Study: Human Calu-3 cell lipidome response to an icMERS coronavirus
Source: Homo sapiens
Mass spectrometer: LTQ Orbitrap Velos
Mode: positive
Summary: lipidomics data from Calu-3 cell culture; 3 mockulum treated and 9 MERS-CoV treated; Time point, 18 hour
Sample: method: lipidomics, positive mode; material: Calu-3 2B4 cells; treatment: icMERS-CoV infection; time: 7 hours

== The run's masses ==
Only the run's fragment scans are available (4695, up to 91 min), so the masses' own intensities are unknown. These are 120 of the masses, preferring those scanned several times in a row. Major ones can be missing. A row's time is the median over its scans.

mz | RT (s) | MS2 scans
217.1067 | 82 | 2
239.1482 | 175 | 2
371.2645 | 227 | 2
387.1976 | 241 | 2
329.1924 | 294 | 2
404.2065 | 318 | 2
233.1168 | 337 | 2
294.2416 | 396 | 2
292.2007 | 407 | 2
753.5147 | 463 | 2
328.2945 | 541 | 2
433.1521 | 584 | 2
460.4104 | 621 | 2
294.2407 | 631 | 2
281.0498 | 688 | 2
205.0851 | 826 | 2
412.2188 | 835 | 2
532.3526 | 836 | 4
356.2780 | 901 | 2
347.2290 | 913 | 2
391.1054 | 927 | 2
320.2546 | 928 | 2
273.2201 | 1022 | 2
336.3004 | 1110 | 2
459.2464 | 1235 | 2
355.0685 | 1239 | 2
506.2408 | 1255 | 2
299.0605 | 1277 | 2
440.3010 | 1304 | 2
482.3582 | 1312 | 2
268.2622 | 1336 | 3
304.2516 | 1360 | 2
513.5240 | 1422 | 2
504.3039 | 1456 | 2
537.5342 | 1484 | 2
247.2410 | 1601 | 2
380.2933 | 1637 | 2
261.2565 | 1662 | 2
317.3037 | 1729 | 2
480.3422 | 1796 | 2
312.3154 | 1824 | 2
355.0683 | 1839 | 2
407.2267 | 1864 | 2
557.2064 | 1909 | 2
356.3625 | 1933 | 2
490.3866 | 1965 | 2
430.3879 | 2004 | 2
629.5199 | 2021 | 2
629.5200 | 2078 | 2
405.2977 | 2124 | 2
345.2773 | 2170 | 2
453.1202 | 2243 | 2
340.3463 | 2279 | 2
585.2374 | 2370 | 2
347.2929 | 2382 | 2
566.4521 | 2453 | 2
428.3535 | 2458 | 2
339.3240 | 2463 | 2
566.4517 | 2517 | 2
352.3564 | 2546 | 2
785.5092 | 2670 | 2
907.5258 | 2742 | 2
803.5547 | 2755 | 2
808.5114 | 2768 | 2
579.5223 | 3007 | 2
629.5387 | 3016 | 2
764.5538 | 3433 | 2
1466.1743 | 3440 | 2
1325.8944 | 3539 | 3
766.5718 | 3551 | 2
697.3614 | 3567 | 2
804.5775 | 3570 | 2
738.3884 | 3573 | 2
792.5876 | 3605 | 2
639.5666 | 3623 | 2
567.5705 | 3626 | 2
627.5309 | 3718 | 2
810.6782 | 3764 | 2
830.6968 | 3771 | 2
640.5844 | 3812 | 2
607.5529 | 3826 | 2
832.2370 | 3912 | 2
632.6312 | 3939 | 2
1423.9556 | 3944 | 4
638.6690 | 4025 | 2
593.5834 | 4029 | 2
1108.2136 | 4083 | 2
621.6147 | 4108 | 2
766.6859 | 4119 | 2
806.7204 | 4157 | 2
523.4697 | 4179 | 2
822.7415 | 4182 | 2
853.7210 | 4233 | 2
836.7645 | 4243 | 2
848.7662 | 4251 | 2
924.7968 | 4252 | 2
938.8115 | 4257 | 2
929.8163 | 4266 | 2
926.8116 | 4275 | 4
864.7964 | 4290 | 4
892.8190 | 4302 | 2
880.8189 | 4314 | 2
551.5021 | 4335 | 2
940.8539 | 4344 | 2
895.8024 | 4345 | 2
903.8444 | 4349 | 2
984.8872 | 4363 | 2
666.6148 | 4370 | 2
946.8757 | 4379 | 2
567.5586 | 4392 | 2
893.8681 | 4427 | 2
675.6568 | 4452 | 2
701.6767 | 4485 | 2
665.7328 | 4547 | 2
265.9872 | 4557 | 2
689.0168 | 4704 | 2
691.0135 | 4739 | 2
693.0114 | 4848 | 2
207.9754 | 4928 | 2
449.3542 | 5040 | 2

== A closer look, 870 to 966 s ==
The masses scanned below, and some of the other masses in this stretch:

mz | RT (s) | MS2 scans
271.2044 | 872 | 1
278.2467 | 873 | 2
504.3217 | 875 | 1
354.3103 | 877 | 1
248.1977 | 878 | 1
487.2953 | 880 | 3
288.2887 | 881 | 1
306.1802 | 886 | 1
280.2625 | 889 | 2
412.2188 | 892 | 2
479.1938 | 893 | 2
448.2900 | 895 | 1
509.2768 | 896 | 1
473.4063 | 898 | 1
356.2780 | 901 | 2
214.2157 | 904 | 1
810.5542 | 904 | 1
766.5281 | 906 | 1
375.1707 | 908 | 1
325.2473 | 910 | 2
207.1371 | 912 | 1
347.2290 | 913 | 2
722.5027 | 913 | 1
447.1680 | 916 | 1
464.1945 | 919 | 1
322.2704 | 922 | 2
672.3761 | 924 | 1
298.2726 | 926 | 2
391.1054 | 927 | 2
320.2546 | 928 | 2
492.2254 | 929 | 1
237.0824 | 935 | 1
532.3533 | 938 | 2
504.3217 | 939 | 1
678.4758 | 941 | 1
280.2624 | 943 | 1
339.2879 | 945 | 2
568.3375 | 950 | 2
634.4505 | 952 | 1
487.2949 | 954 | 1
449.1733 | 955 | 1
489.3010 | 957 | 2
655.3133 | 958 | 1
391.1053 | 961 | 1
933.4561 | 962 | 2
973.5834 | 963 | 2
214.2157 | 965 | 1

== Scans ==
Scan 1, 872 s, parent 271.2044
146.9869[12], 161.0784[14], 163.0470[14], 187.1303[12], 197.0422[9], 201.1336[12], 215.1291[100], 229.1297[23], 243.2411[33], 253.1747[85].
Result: The ion is C19H27O+. A better scan would help confirm this. Much of the strong signal is not assigned to this ion.

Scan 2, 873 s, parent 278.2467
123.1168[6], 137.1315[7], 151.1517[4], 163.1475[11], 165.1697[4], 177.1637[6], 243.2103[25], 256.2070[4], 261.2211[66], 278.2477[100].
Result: The ion is C18H32NO+.

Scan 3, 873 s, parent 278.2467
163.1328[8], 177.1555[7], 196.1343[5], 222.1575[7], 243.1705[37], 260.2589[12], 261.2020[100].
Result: The ion is C18H32NO+. A better scan would help confirm this. Much of the strong signal is not assigned to this ion.

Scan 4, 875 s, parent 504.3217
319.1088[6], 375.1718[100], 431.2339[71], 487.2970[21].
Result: Fragment formulas: 487.2970 C29H44O4P+, 431.2339 C25H36O4P+, 375.1718 C21H28O4P+, 319.1088 C17H20O4P+. Best ion formula, uncertain: C29H47NO4P+.
Candidates for C29H43O4P [M+NH4]+, with the chance of each:
  CC(C)(C)c1cc2c(c(C(C)(C)C)c1)OP(=O)(O)Oc1c(cc(C(C)(C)C)cc1C(C)(C)C)C2 (47%)
  none of these (53%)

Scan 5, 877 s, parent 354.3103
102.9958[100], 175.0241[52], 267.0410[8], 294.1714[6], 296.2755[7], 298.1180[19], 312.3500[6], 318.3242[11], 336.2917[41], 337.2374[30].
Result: Likely siloxane background ion. A better scan would help confirm this.

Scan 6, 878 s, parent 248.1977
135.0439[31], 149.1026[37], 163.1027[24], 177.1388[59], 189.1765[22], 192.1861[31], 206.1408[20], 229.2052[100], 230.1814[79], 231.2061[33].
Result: Best ion formula, uncertain: C14H27NNaO+. Another ion of the same compound would help confirm this. Much of the strong signal is not assigned to this ion.

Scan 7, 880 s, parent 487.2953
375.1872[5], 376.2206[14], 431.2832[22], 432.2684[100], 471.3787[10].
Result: The ion is C29H44O4P+. A better scan would help confirm this.

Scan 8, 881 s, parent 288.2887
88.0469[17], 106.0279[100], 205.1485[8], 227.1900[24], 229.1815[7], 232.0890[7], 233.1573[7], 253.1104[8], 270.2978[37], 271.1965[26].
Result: Best ion formula, uncertain: C17H38NO2+.

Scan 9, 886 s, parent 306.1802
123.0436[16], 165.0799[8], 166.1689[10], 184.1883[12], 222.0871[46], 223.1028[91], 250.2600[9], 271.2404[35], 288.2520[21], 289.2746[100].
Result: Best ion formula, uncertain: C16H24N3O3+. A better scan would help confirm this. Much of the strong signal is not assigned to this ion.

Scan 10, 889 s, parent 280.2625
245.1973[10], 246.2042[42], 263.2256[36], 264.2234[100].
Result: The ion is C18H34NO+. A better scan would help confirm this. Much of the strong signal is not assigned to this ion.

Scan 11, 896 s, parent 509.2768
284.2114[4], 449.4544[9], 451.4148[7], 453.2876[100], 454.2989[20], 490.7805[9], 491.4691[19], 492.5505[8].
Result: C29H43NaO4P+; most likely C29H43O4P as [M+Na]+. No structure assigned. Another ion of the same compound would help confirm this.

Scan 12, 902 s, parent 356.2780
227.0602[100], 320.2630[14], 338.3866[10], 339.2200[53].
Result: The ion is C20H38NO4+. A better scan would help confirm this. Much of the strong signal is not assigned to this ion.

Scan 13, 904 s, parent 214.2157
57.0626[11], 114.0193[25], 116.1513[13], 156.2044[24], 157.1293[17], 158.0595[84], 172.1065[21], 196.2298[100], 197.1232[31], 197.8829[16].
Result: Best ion formula, uncertain: C13H28NO+. A better scan would help confirm this. Much of the strong signal is not assigned to this ion.

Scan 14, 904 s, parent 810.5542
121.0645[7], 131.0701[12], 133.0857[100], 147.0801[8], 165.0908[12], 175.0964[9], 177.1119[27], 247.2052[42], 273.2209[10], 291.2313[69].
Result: Peaks explained: 291.2313 C19H31O2+, 247.2052 C17H27O+, 133.0857 C6H13O3+. Tentatively CCCCCCCCCc1ccc(OCCOCCOCCOCCOCCOCCOCCOCCOCCOCCOCCOCCOCCO)cc1 or a related isomer (C41H76O14, [M+NH4]+). Class: Phenol ethers.
Candidates for C41H76O14 [M+NH4]+, with the chance of each:
  CCCCCCCCCc1ccc(OCCOCCOCCOCCOCCOCCOCCOCCOCCOCCOCCOCCOCCO)cc1 (38%)
  CCC(C)CCC(CC)c1ccc(OCCOCCOCCOCCOCCOCCOCCOCCOCCOCCOCCOCCOCCO)cc1 (6%)
  CCCCCCC(C)(C)c1ccc(OCCOCCOCCOCCOCCOCCOCCOCCOCCOCCOCCOCCOCCO)cc1 (5%)
  CCCCCC(C)(CC)c1ccc(OCCOCCOCCOCCOCCOCCOCCOCCOCCOCCOCCOCCOCCO)cc1 (4%)
  none of these (47%)

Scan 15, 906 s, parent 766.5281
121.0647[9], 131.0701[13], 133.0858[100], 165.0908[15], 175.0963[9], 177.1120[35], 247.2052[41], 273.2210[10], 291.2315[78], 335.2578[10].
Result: Assigned ions: 291.2315 C19H31O2+, 247.2052 C17H27O+, 133.0858 C6H13O3+. Tentatively CCCCCCCCCc1ccc(OCCOCCOCCOCCOCCOCCOCCOCCOCCOCCOCCOCCO)cc1 or a related isomer (C39H72O13, [M+NH4]+). Class: Phenol ethers.
Candidates for C39H72O13 [M+NH4]+, with the chance of each:
  CCCCCCCCCc1ccc(OCCOCCOCCOCCOCCOCCOCCOCCOCCOCCOCCOCCO)cc1 (36%)
  CCC(C)CCC(CC)c1ccc(OCCOCCOCCOCCOCCOCCOCCOCCOCCOCCOCCOCCO)cc1 (4%)
  CCCCCCC(C)(C)c1ccc(OCCOCCOCCOCCOCCOCCOCCOCCOCCOCCOCCOCCO)cc1 (3%)
  none of these (57%)

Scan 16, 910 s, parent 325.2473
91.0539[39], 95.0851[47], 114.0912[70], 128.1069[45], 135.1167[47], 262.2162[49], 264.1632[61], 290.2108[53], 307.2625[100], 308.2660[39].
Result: Best ion formula, uncertain: C18H33N2O3+. A better scan would help confirm this.

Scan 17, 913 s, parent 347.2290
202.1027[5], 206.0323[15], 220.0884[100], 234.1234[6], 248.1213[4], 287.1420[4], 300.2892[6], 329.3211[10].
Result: Best ion formula, uncertain: C18H32N2NaO3+. Another ion of the same compound would help confirm this. Much of the strong signal is not assigned to this ion.

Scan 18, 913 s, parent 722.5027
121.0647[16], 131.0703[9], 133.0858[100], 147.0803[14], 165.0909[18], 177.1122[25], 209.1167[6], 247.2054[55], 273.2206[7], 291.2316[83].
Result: Fragment formulas: 291.2316 C19H31O2+, 133.0858 C6H13O3+. Tentatively CCCCCCCCCc1ccc(OCCOCCOCCOCCOCCOCCOCCOCCOCCOCCOCCO)cc1 or a related isomer (C37H68O12, [M+NH4]+). Class: Phenol ethers.
Candidates for C37H68O12 [M+NH4]+, with the chance of each:
  CCCCCCCCCc1ccc(OCCOCCOCCOCCOCCOCCOCCOCCOCCOCCOCCO)cc1 (39%)
  CCCCCCC(C)(C)c1ccc(OCCOCCOCCOCCOCCOCCOCCOCCOCCOCCOCCO)cc1 (5%)
  CCC(C)CCC(CC)c1ccc(OCCOCCOCCOCCOCCOCCOCCOCCOCCOCCOCCO)cc1 (5%)
  CCCCCC(C)(CC)c1ccc(OCCOCCOCCOCCOCCOCCOCCOCCOCCOCCOCCO)cc1 (4%)
  none of these (47%)

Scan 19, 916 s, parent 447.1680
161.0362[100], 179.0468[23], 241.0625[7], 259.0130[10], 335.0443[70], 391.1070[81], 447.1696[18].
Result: Formula candidates: C20H33O7P2+, score 0.36. Precursor loses C4H8 to 391.1070.

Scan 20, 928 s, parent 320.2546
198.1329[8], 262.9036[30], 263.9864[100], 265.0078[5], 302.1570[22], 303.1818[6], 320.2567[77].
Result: The ion is C18H35NNaO2+. Another ion of the same compound would help confirm this. Much of the strong signal is not assigned to this ion.

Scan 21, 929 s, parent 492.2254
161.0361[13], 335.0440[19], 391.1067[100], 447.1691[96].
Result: Formula candidates: C22H40NO7P2+, score 0.39. Precursor loses C2H7N to 447.1691.

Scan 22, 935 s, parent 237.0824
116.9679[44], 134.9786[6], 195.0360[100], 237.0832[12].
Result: Likely inorganic or metal-containing ion.

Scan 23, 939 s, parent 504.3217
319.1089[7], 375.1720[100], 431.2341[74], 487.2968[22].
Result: Peaks explained: 487.2968 C29H44O4P+, 431.2341 C25H36O4P+, 375.1720 C21H28O4P+. Best ion formula, uncertain: C29H47NO4P+.
Candidates for C29H43O4P [M+NH4]+, with the chance of each:
  CC(C)(C)c1cc2c(c(C(C)(C)C)c1)OP(=O)(O)Oc1c(cc(C(C)(C)C)cc1C(C)(C)C)C2 (47%)
  none of these (53%)

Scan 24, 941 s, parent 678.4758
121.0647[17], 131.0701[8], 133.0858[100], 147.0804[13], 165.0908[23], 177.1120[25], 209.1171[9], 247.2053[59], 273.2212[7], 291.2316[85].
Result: Tentatively CCCCCCCCCc1ccc(OCCOCCOCCOCCOCCOCCOCCOCCOCCOCCO)cc1 or a related isomer (C35H64O11, [M+NH4]+). Class: Phenol ethers.
Candidates for C35H64O11 [M+NH4]+, with the chance of each:
  CCCCCCCCCc1ccc(OCCOCCOCCOCCOCCOCCOCCOCCOCCOCCO)cc1 (34%)
  CC(C)CC(C)CC(C)c1ccc(OCCOCCOCCOCCOCCOCCOCCOCCOCCOCCO)cc1 (6%)
  CCC(C)CCC(CC)c1ccc(OCCOCCOCCOCCOCCOCCOCCOCCOCCOCCO)cc1 (6%)
  CCCCCCC(C)(C)c1ccc(OCCOCCOCCOCCOCCOCCOCCOCCOCCOCCO)cc1 (4%)
  CC(C)CCCCCCc1ccc(OCCOCCOCCOCCOCCOCCOCCOCCOCCOCCO)cc1 (3%)
  none of these (47%)

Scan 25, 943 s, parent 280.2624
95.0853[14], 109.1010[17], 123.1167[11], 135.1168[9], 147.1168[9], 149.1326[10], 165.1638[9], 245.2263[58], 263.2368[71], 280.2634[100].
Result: Assigned ions: 263.2368 C18H31O+, 245.2263 C18H29+, 149.1326 C11H17+, 123.1167 C9H15+, 109.1010 C8H13+, 95.0853 C7H11+. Tentatively the lipid FA 18:2 amide (C18H33NO, [M+H]+).

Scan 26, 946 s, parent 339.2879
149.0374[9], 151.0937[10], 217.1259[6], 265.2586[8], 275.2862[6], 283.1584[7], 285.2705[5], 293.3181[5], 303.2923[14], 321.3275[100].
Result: The ion is C21H39O3+. A better scan would help confirm this. Much of the strong signal is not assigned to this ion.

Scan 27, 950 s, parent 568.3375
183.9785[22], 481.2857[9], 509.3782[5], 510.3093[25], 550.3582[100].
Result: The ion is C30H51NO7P+. A better scan would help confirm this. Much of the strong signal is not assigned to this ion.

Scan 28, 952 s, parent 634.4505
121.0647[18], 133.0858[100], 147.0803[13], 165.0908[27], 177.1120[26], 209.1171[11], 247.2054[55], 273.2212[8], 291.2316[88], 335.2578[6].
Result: Peaks explained: 291.2316 C19H31O2+, 133.0858 C6H13O3+. [M+NH4]+ of C33H60O10; best candidate, uncertain: Nonoxynol-9, CCCCCCCCCc1ccc(OCCOCCOCCOCCOCCOCCOCCOCCOCCO)cc1. Class: Phenol ethers.
Candidates for C33H60O10 [M+NH4]+, with the chance of each:
  Nonoxynol-9, CCCCCCCCCc1ccc(OCCOCCOCCOCCOCCOCCOCCOCCOCCO)cc1 (52%)
  CCC(C)CCC(CC)c1ccc(OCCOCCOCCOCCOCCOCCOCCOCCOCCO)cc1 (7%)
  CCC(C)CC(C)(CC)c1ccc(OCCOCCOCCOCCOCCOCCOCCOCCOCCO)cc1 (6%)
  CCCCCCC(C)(C)c1ccc(OCCOCCOCCOCCOCCOCCOCCOCCOCCO)cc1 (5%)
  none of these (30%)

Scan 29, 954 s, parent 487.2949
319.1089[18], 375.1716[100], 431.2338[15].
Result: Assigned ions: 375.1716 C21H28O4P+, 319.1089 C17H20O4P+. [M+H]+ of C29H43O4P; best candidate, uncertain: CC(C)(C)c1cc2c(c(C(C)(C)C)c1)OP(=O)(O)Oc1c(cc(C(C)(C)C)cc1C(C)(C)C)C2. Class: Organic phosphoric acids and derivatives.
Candidates for C29H43O4P [M+H]+, with the chance of each:
  CC(C)(C)c1cc2c(c(C(C)(C)C)c1)OP(=O)(O)Oc1c(cc(C(C)(C)C)cc1C(C)(C)C)C2 (54%)
  CC(C)(C)c1ccc2c(C(C)(C)C)c1Cc1c(C(C)(C)C)ccc(c1C(C)(C)C)OP(=O)(O)O2 (4%)
  COP1(=O)Oc2c(cc(C(C)(C)C)cc2C(C)(C)C)-c2cc(C(C)(C)C)cc(C(C)(C)C)c2O1 (4%)
  CC(C)(C)c1cc2c(c(C(C)(C)C)c1)Cc1c(cc(C(C)(C)C)cc1C(C)(C)C)OP(=O)(O)O2 (4%)
  none of these (34%)

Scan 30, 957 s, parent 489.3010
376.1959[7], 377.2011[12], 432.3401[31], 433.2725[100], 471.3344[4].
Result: Best ion formula, uncertain: C29H44O4P+. What was isolated is the M+2 isotope of that ion.

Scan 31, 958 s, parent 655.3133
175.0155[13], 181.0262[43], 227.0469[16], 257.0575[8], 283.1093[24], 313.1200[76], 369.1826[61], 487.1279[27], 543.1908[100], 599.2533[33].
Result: Formula candidates: C40H44N2NaO5+, score 0.21. Precursor loses C4H8 to 599.2533.

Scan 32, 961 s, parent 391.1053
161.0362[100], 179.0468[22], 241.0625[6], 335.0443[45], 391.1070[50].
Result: Likely metal adduct ion.

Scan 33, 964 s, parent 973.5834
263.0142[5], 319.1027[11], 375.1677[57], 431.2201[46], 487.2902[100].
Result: Best ion formula, uncertain: C58H87O8P2+. A better scan would help confirm this.

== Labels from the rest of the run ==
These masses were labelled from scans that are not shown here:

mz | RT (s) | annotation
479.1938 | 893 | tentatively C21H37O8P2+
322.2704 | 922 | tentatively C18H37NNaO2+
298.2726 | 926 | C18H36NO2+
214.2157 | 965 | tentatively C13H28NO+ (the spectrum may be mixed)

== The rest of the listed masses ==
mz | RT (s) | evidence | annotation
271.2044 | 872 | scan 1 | probably C19H27O+ (the spectrum may be mixed)
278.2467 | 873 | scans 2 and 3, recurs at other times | C18H32NO+ (perhaps background, or a peak's tail)
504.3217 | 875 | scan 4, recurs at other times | tentatively C29H47NO4P+ (perhaps background, or a peak's tail)
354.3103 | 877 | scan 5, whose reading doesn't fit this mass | no label
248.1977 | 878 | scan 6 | tentatively C14H27NNaO+ (the spectrum may be mixed)
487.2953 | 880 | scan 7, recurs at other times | probably C29H44O4P+ (perhaps background, or a peak's tail)
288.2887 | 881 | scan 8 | tentatively C17H38NO2+
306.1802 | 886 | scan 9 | tentatively C16H24N3O3+ (the spectrum may be mixed)
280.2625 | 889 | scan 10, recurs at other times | probably C18H34NO+ (the spectrum may be mixed) (perhaps background, or a peak's tail)
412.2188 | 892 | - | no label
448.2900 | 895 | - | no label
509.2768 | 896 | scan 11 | probably C29H43O4P [M+Na]+
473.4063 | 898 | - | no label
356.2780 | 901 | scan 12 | probably C20H38NO4+ (the spectrum may be mixed)
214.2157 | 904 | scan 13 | tentatively C13H28NO+ (the spectrum may be mixed)
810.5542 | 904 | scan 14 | tentatively CCCCCCCCCc1ccc(OCCOCCOCCOCCOCCOCCOCCOCCOCCOCCOCCOCCOCCO)cc1 or an isomer, C41H76O14 [M+NH4]+, usually a lab contaminant
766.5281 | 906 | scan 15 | tentatively CCCCCCCCCc1ccc(OCCOCCOCCOCCOCCOCCOCCOCCOCCOCCOCCOCCO)cc1 or an isomer, C39H72O13 [M+NH4]+, usually a lab contaminant
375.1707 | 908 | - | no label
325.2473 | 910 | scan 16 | tentatively C18H33N2O3+
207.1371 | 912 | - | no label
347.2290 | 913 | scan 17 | tentatively C18H32N2NaO3+ (the spectrum may be mixed)
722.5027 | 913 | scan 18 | tentatively CCCCCCCCCc1ccc(OCCOCCOCCOCCOCCOCCOCCOCCOCCOCCOCCO)cc1 or an isomer, C37H68O12 [M+NH4]+, usually a lab contaminant
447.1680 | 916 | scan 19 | no label
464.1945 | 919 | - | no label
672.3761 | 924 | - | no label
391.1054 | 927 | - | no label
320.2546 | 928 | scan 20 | probably C18H35NNaO2+ (the spectrum may be mixed)
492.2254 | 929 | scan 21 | no label
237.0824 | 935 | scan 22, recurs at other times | probably an inorganic or metal-containing ion (perhaps background, or a peak's tail)
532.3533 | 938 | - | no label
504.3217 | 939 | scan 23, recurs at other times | tentatively C29H47NO4P+ (perhaps background, or a peak's tail)
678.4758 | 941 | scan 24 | tentatively CCCCCCCCCc1ccc(OCCOCCOCCOCCOCCOCCOCCOCCOCCOCCO)cc1 or an isomer, C35H64O11 [M+NH4]+, usually a lab contaminant
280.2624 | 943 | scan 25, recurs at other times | tentatively FA 18:2 amide, C18H33NO [M+H]+ (perhaps background, or a peak's tail)
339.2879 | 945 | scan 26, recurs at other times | probably C21H39O3+ (the spectrum may be mixed) (perhaps background, or a peak's tail)
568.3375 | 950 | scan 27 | probably C30H51NO7P+ (the spectrum may be mixed)
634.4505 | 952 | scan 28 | tentatively Nonoxynol-9, C33H60O10 [M+NH4]+, usually a lab contaminant
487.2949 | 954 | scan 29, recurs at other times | tentatively CC(C)(C)c1cc2c(c(C(C)(C)C)c1)OP(=O)(O)Oc1c(cc(C(C)(C)C)cc1C(C)(C)C)C2, C29H43O4P [M+H]+, usually a lab contaminant (perhaps background, or a peak's tail)
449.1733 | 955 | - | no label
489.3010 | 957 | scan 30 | perhaps an isotope peak of C29H44O4P+
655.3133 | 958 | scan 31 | no label
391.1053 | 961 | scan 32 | probably a metal adduct ion
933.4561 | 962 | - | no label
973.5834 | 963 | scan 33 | tentatively C58H87O8P2+